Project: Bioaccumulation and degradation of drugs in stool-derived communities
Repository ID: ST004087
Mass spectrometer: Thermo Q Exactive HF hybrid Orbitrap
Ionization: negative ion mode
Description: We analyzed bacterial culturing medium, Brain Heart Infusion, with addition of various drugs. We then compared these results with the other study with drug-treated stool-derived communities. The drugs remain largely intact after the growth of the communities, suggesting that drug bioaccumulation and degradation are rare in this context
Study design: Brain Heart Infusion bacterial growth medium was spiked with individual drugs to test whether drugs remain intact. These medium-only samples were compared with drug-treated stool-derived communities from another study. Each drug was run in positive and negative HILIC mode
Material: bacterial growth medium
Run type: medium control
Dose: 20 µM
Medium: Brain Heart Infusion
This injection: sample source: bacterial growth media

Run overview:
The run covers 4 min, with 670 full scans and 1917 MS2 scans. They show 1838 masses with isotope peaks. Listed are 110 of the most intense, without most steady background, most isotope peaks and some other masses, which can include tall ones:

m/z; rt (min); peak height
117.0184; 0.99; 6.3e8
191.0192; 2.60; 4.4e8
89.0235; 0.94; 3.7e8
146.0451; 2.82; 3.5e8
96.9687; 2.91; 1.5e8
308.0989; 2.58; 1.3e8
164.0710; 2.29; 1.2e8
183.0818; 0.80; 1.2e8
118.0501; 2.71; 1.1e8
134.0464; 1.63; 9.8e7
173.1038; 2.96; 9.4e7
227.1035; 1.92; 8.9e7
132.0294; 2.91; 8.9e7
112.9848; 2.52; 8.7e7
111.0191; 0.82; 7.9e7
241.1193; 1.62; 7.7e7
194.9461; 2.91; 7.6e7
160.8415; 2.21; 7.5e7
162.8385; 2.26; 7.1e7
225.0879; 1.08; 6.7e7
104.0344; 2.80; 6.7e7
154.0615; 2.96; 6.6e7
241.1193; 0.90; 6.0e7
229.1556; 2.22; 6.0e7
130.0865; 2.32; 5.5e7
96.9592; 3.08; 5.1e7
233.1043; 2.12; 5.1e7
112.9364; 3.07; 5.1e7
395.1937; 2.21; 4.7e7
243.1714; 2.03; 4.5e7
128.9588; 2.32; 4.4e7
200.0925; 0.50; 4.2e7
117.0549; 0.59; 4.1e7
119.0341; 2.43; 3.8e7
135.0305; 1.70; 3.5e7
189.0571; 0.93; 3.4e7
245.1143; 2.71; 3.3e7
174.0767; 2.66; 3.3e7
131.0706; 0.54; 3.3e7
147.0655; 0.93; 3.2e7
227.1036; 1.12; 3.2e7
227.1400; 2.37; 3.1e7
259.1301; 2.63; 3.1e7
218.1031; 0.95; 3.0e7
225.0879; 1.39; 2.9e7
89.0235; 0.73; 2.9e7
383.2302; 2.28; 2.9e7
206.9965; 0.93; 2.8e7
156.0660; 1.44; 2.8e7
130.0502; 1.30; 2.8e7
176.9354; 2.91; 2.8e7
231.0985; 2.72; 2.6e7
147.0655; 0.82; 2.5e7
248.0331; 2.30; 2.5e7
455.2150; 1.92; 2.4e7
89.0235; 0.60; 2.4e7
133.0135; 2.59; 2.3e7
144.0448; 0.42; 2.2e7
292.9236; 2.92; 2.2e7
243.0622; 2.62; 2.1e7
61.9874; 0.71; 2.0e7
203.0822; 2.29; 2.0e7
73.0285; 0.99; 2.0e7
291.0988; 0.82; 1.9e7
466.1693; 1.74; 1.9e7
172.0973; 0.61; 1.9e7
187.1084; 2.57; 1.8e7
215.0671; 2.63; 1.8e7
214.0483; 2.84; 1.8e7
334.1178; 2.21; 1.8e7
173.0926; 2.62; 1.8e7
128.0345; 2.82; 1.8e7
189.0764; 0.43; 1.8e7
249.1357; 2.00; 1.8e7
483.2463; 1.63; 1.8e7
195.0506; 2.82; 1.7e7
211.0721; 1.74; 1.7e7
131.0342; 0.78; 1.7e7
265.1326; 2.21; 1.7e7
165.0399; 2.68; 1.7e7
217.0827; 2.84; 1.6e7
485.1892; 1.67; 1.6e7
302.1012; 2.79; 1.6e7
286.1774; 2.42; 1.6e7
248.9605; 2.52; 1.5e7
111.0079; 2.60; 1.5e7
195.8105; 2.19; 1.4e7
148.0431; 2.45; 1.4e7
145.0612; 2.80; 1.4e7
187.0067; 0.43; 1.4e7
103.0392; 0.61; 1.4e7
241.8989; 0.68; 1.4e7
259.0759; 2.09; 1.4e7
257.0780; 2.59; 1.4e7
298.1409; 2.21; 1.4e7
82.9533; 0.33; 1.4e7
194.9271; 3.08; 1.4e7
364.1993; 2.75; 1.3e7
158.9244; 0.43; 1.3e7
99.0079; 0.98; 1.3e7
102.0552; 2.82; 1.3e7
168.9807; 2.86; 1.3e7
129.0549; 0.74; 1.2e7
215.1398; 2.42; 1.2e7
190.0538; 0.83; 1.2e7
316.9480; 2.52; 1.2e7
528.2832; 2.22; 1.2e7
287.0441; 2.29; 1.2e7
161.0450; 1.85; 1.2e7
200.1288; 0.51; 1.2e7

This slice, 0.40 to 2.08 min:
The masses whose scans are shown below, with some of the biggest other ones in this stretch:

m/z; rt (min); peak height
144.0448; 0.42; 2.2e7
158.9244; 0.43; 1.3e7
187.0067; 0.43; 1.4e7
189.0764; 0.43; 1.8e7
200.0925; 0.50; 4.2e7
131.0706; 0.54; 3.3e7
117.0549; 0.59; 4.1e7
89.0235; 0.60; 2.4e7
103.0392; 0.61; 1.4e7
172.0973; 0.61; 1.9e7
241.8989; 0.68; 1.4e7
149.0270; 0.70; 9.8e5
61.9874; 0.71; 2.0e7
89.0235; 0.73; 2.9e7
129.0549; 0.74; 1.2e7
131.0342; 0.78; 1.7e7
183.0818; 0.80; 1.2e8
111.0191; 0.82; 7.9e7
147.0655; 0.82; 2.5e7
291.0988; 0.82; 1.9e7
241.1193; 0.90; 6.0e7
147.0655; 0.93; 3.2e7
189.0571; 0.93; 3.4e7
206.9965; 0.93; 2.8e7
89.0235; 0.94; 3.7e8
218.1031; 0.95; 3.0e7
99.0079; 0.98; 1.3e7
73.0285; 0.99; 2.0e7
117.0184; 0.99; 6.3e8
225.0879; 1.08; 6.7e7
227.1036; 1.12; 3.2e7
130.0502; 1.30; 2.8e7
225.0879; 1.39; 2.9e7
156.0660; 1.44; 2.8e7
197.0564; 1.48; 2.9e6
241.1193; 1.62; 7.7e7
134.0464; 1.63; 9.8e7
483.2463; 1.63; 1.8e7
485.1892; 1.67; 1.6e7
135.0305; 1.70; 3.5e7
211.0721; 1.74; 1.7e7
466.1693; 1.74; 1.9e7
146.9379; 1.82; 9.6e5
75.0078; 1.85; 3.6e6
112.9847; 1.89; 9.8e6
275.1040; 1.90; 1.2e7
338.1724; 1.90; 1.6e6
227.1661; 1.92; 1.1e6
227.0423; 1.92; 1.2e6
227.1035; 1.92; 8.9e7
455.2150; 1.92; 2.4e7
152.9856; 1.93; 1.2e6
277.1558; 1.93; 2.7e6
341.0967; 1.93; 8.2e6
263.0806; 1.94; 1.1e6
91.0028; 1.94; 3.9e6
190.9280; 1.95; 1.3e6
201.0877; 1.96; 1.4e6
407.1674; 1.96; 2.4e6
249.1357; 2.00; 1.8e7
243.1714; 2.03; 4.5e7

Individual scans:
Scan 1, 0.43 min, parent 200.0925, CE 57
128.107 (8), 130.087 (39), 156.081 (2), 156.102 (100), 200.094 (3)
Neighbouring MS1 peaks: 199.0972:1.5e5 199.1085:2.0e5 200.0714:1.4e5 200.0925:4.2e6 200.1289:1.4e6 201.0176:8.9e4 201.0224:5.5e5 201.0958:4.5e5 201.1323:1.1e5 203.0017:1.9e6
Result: Ion C9H14NO4-, likely [M-H]- of C9H15NO4; structure open. Confidence 0.99.
Fragment ions: 156.102: C8H14NO2- (loss of CO2); 130.087: C6H12NO2- (loss of C3H2O2); 128.107: C7H14NO- (loss of C2O3)
Possible structures for C9H15NO4 [M-H]- (probability): 4-methyl-2-(2-oxopropanoylamino)pentanoic acid, CC(=O)C(=O)NC(CC(C)C)C(=O)O, p=0.10; other, p=0.90

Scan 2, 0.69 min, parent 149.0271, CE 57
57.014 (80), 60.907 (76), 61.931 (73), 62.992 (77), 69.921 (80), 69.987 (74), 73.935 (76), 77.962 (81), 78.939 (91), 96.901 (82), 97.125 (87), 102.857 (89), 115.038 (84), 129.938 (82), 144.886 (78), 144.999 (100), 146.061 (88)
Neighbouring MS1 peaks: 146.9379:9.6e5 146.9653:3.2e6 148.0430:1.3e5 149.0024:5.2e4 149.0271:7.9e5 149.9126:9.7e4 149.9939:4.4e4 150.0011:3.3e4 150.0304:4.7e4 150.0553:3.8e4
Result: Reads as inorganic or metal-containing ion. Confidence 0.65.

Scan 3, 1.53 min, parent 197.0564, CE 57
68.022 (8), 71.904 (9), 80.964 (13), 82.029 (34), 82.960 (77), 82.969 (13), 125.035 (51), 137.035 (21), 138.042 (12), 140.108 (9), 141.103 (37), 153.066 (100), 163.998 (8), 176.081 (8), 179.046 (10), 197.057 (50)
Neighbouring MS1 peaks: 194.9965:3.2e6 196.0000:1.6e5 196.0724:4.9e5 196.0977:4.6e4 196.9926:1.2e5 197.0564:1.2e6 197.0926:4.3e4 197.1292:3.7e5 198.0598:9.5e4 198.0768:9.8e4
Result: Ion C8H9N2O4-, likely [M+CH3COO]- of C6H6N2O2; structure open. Another ion of the same compound would help confirm this. Confidence 0.81.
Fragment ions: 197.057: precursor; 179.046: C8H7N2O3- (loss of H2O); 153.066: C7H9N2O2- (loss of CO2); 137.035: C6H5N2O2- (loss of C2H4O2); 125.035: C5H5N2O2- (loss of C3H4O2); 82.029: C4H4NO-

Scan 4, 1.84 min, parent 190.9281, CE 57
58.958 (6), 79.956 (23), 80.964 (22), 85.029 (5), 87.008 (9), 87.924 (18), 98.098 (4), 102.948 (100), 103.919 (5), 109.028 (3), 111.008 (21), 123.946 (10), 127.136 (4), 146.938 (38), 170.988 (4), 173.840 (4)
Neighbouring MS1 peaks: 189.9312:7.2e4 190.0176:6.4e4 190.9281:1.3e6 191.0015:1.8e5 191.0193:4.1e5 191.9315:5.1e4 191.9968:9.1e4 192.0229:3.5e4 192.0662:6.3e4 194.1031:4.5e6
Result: Reads as inorganic or metal-containing ion. Confidence 0.80.

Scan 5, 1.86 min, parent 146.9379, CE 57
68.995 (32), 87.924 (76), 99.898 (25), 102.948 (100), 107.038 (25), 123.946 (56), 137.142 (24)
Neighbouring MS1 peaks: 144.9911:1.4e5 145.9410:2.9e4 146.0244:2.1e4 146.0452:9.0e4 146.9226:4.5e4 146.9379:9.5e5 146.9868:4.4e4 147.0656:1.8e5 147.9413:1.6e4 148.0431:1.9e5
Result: Probably not a sample metabolite as such: iron adduct ion, FeC2H3O4-. Confidence 0.96.

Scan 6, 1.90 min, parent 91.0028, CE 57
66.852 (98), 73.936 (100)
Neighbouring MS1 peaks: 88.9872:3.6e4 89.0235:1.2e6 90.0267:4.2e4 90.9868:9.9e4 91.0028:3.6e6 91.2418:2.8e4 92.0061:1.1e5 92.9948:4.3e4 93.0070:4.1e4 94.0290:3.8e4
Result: Reads as inorganic or metal-containing ion. This scan alone may not settle the call. Confidence 0.78.

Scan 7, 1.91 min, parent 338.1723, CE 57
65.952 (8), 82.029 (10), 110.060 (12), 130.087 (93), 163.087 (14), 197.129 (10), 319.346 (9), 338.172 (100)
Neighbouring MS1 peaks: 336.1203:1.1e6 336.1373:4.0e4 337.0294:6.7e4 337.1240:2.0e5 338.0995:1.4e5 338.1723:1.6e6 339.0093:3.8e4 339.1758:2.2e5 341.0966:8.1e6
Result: Ion C16H24N3O5-, likely [M-H]- of C16H25N3O5; structure open. Confidence 0.88.
Fragment ions: 338.172: precursor; 197.129: C10H17N2O2-; 163.087: C9H11N2O-; 130.087: C6H12NO2-; 110.060: C6H8NO-; 82.029: C4H4NO-
Possible structures for C16H25N3O5 [M-H]- (probability): CCC(C)C(NC(=O)C1CCCN1C(=O)C1CCC(=O)N1)C(=O)O (in silico), p=0.08; CC(C)CC(NC(=O)C1CCCN1C(=O)C1CCC(=O)N1)C(=O)O (in silico), p=0.04; other, p=0.88

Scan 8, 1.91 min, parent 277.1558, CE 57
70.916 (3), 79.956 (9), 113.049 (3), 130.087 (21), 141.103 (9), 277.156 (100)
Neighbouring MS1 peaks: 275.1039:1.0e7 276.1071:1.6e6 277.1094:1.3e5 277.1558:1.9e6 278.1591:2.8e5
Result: [M-H]- of C15H22N2O3; a weak lead is H-Phe-Leu-OH, CC(C)CC(NC(=O)C(N)Cc1ccccc1)C(=O)O or something close to it. Confidence 0.58. Class: Carboxylic acids and derivatives.
Fragment ions: 277.156: precursor; 141.103: C7H13N2O-; 130.087: C6H12NO2-
Possible structures for C15H22N2O3 [M-H]- (probability): H-Phe-Leu-OH, CC(C)CC(NC(=O)C(N)Cc1ccccc1)C(=O)O, p=0.15; Phenylalanylisoleucine, CCC(C)C(NC(=O)C(N)Cc1ccccc1)C(=O)O, p=0.13; other, p=0.72

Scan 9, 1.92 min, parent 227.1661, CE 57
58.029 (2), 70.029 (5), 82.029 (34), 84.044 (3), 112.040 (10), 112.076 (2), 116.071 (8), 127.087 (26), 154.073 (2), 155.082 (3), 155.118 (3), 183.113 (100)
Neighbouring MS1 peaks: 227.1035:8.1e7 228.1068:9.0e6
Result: No formula scored well. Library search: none. The spectrum may be mixed.

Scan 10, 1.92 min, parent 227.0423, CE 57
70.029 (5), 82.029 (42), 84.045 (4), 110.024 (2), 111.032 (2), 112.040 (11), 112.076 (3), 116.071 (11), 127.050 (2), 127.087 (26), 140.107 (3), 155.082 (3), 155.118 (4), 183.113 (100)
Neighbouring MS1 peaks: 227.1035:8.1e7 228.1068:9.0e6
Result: The ion is C7H7N4O5-. Another ion of the same compound would help confirm this. The spectrum may be mixed.

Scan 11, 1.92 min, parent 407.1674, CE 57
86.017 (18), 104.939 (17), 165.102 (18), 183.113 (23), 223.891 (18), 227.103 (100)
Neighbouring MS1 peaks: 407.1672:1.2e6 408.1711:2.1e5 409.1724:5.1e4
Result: Precursor loses C6H12O6 to 227.103. Ranked ion formulas (unconfirmed): C16H27N2O10- 0.19. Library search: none.

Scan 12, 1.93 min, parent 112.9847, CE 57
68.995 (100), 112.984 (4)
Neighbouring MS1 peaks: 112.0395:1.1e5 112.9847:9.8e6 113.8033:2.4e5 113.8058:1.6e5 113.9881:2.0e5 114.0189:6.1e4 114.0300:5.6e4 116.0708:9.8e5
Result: Likely Trifluoroacetic acid, O=C(O)C(F)(F)F (C2HF3O2, [M-H]-). Confidence 0.77. Class: Carboxylic acids and derivatives. This scan alone may not settle the call.
Fragment ions: 112.984: precursor; 68.995: CF3- (loss of CO2)
Possible structures for C2HF3O2 [M-H]- (probability): Trifluoroacetic acid, O=C(O)C(F)(F)F, p=0.77; other, p=0.23

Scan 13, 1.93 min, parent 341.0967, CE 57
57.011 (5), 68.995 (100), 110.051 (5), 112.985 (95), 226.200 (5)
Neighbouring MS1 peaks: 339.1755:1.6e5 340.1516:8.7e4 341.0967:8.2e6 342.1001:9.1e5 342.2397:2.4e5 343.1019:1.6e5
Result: [M+CF3COO]- of C10H16N2O4; a weak lead is Pyroglutamylvaline, CC(C)C(NC(=O)C1CCC(=O)N1)C(=O)O or something close to it. Confidence 0.57. Class: Carboxylic acids and derivatives. Another ion of the same compound would help confirm this.
Fragment ions: 112.985: C2F3O2-; 68.995: CF3-

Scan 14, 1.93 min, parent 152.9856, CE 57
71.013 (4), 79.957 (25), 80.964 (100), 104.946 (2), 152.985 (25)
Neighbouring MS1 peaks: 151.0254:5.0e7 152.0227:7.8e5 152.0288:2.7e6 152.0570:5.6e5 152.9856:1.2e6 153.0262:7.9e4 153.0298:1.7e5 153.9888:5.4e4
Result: Tentatively 3-Sulfopropanoic acid, O=C(O)CCS(=O)(=O)O (C3H6O5S, [M-H]-). Confidence 0.58. Class: Organic sulfonic acids and derivatives.
Fragment ions: 152.985: precursor; 80.964: HO3S- (loss of C3H4O2); 71.013: C3H3O2- (loss of H2O3S)
Possible structures for C3H6O5S [M-H]- (probability): 3-Sulfopropanoic acid, O=C(O)CCS(=O)(=O)O, p=0.58; 3-hydroxy-2-oxopropane-1-sulfonic acid, O=C(CO)CS(=O)(=O)O, p=0.05; other, p=0.37

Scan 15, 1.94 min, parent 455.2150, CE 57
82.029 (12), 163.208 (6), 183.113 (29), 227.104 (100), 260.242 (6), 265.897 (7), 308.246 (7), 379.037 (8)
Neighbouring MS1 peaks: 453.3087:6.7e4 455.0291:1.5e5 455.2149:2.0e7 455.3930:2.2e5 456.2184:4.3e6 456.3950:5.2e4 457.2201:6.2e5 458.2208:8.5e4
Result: Comes out with scan 13, and together they fit one molecule, C10H16N2O4, as [M+CF3COO]- there and [2M-H]- here. The ion is then C20H31N4O8-.
Fragment ions: 227.104: C10H15N2O4-; 183.113: C9H15N2O2-; 82.029: C4H4NO-

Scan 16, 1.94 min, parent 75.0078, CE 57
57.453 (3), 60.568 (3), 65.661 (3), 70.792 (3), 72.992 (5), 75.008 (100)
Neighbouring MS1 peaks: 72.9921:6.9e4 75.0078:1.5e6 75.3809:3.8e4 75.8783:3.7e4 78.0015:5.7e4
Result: The ion is C2H3O3-. This scan alone may not settle the call.

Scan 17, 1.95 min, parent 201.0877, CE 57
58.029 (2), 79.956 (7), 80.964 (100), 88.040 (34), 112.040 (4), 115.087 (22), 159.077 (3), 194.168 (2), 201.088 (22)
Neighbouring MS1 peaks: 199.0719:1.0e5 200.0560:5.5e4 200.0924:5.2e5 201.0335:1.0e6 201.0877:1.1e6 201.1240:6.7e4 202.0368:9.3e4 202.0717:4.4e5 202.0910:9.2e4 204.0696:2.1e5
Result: The ion is C8H13N2O4-. Much of the strong signal is not assigned to this ion. The spectrum may be mixed.

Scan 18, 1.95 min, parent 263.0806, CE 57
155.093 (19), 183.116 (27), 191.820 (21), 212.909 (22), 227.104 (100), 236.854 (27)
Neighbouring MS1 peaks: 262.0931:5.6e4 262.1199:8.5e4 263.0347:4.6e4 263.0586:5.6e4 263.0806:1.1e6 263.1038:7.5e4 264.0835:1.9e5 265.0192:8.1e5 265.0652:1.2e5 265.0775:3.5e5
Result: Appears at about the same time as scan 13, and together they fit one molecule, C10H16N2O4, as [M+CF3COO]- there and [M+Cl]- here. Likely Pyroglutamylvaline, CC(C)C(NC(=O)C1CCC(=O)N1)C(=O)O or a close isomer (C10H16N2O4, [M+Cl]-). Confidence 0.79. Class: Carboxylic acids and derivatives. Another ion of the same compound would help confirm this.
Fragment ions: 227.104: C10H15N2O4- (loss of HCl)

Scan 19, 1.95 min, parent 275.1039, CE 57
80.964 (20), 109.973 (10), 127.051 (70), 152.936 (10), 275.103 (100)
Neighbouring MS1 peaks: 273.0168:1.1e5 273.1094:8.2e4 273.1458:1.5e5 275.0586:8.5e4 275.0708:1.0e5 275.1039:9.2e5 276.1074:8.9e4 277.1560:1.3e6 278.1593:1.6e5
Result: Ion formula probably C14H15N2O4-. This scan alone may not settle the call. Confidence 0.70.
Fragment ions: 275.103: precursor; 127.051: C5H7N2O2-

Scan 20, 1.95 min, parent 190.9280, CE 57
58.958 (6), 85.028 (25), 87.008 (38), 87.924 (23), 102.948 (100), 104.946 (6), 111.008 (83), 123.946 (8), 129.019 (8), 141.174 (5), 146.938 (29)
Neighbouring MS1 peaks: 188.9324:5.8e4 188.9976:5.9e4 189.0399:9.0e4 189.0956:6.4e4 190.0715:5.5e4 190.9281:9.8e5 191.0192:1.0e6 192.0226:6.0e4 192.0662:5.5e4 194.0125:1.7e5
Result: Reads as inorganic or metal-containing ion. Confidence 0.80. The spectrum may be mixed.

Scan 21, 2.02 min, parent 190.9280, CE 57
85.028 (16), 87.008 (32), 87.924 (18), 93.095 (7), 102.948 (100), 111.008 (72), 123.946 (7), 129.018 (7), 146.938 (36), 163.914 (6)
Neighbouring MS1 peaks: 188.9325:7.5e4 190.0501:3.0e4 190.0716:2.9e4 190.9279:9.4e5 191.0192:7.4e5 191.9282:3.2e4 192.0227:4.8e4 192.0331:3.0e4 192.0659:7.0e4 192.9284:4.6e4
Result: Reads as inorganic or metal-containing ion. Confidence 0.80.

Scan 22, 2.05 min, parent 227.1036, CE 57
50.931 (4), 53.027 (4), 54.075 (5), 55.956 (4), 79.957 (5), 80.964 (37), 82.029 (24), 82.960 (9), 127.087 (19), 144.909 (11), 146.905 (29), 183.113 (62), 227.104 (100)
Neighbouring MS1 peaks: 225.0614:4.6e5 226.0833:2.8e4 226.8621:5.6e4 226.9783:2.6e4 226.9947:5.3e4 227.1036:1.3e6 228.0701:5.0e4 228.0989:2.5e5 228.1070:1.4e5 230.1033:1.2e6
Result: Appears at about the same time as scan 18, and together they fit one molecule, C10H16N2O4, as [M+Cl]- there and [M-H]- here. [M-H]- of C10H16N2O4; a weak lead is Pyroglutamylvaline, CC(C)C(NC(=O)C1CCC(=O)N1)C(=O)O or something close to it. Confidence 0.61. Class: Carboxylic acids and derivatives.
Fragment ions: 227.104: precursor; 183.113: C9H15N2O2- (loss of CO2); 127.087: C6H11N2O-; 82.029: C4H4NO-

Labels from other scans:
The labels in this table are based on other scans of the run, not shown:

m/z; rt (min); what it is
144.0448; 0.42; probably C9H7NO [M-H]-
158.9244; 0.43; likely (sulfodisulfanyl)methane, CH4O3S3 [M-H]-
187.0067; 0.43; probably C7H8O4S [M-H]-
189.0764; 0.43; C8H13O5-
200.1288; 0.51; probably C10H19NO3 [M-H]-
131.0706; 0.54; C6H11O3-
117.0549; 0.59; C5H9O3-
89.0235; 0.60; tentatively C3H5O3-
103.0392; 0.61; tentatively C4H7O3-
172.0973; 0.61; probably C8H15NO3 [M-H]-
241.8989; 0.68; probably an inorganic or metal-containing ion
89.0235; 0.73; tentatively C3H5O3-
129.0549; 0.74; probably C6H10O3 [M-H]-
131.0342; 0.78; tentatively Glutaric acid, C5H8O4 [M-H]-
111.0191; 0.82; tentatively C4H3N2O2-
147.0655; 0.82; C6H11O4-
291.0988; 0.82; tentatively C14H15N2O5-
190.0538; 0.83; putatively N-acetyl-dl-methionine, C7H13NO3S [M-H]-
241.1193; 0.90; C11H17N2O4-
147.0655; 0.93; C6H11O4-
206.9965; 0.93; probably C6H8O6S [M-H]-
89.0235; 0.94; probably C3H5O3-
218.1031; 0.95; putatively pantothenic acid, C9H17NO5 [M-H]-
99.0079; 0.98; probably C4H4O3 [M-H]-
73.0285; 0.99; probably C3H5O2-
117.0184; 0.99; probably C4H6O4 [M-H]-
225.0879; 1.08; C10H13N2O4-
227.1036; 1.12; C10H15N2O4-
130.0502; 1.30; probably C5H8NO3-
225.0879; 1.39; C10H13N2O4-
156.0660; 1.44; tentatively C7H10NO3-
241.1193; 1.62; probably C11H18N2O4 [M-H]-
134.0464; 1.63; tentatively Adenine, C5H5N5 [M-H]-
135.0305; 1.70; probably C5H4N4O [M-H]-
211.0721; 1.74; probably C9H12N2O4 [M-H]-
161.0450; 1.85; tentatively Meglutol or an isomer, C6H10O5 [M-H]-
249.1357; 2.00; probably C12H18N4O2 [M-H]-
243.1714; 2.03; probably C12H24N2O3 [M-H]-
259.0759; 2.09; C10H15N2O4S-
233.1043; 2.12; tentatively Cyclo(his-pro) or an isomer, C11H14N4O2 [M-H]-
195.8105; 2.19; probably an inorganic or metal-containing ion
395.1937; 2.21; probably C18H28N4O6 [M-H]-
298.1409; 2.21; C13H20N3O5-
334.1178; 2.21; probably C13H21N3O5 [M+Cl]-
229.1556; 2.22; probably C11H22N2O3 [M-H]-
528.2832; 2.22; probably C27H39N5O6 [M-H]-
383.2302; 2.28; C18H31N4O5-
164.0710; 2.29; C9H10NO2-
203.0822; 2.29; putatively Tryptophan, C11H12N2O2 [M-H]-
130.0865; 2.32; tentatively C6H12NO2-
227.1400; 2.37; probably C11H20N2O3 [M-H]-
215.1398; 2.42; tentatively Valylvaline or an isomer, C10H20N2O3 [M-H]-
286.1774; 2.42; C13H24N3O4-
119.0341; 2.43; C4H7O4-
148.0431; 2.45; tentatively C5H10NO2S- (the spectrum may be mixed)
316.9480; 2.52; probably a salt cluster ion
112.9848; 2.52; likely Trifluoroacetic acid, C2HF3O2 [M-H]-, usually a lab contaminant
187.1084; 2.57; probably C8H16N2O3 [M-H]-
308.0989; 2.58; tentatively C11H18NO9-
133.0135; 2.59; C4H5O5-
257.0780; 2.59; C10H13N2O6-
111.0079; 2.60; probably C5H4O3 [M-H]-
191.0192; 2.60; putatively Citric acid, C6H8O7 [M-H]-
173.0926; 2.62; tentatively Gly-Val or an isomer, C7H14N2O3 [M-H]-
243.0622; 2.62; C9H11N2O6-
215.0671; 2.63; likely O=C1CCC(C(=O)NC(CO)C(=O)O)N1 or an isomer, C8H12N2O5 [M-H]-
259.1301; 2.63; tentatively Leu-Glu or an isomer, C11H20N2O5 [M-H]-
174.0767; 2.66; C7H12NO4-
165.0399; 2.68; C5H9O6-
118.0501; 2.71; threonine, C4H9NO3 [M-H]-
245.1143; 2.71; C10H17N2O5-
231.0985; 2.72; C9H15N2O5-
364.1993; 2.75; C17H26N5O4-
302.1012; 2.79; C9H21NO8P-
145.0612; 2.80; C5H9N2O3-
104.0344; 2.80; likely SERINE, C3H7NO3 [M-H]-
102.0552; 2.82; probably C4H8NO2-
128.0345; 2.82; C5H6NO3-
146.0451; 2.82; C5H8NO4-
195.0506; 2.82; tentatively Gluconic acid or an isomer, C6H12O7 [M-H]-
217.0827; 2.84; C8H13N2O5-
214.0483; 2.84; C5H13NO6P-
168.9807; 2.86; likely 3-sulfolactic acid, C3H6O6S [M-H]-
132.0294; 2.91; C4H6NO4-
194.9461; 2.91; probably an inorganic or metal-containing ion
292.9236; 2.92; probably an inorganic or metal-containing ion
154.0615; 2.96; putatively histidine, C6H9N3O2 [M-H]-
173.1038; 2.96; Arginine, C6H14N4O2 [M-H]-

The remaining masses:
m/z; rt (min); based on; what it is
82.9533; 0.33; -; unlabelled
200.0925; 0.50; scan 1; probably C9H15NO4 [M-H]-
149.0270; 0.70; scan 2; probably an inorganic or metal-containing ion
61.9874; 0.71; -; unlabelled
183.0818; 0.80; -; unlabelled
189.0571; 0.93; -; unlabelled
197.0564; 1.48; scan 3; probably C6H6N2O2 [M+CH3COO]-
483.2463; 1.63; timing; probably [2M-H]- of the molecule that gives 241.1193 (C11H18N2O4)
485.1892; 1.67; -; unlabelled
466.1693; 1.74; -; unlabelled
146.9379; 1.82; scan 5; probably an iron adduct ion
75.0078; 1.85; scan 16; probably C2H3O3-
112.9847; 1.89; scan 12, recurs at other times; likely Trifluoroacetic acid, C2HF3O2 [M-H]-, usually a lab contaminant (perhaps background, or a peak's tail)
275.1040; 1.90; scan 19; tentatively C14H15N2O4-
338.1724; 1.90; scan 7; probably C16H25N3O5 [M-H]-
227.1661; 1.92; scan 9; unlabelled
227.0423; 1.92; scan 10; probably C7H7N4O5- (the spectrum may be mixed)
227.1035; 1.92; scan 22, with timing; probably [M-H]- of the molecule that gives 263.0806 (likely Pyroglutamylvaline or an isomer)
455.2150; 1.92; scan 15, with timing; probably [2M-H]- of the molecule that gives 263.0806 (likely Pyroglutamylvaline or an isomer)
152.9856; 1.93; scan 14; tentatively 3-Sulfopropanoic acid, C3H6O5S [M-H]-
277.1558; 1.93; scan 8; tentatively H-Phe-Leu-OH or an isomer, C15H22N2O3 [M-H]-
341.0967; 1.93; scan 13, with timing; probably [M+CF3COO]- of the molecule that gives 263.0806 (likely Pyroglutamylvaline or an isomer)
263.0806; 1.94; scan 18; likely Pyroglutamylvaline or an isomer, C10H16N2O4 [M+Cl]-
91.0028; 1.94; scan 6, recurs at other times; probably an inorganic or metal-containing ion (perhaps background, or a peak's tail)
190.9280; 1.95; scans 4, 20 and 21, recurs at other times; probably an inorganic or metal-containing ion (perhaps background, or a peak's tail)
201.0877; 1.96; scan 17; probably C8H13N2O4- (the spectrum may be mixed)
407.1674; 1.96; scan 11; unlabelled
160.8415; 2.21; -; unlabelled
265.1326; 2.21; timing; probably [M+Cl]- of the molecule that gives 229.1556 (C11H22N2O3)
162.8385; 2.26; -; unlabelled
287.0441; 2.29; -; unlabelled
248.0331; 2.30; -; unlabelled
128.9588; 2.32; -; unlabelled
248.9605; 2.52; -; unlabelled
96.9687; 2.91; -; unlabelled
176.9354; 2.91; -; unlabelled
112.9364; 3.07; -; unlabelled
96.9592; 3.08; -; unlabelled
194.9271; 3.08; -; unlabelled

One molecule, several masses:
- At 1.62 min, 2 masses probably come from one molecule, C11H18N2O4: 241.1193 [M-H]- and 483.2463 [2M-H]-.
- At 1.94 min, 4 masses probably come from one molecule, likely Pyroglutamylvaline or an isomer (C10H16N2O4): 263.0806 [M+Cl]-, 227.1035 [M-H]-, 341.0967 [M+CF3COO]- and 455.2150 [2M-H]-.
- At 2.22 min, 2 masses probably come from one molecule, C11H22N2O3: 229.1556 [M-H]- and 265.1326 [M+Cl]-.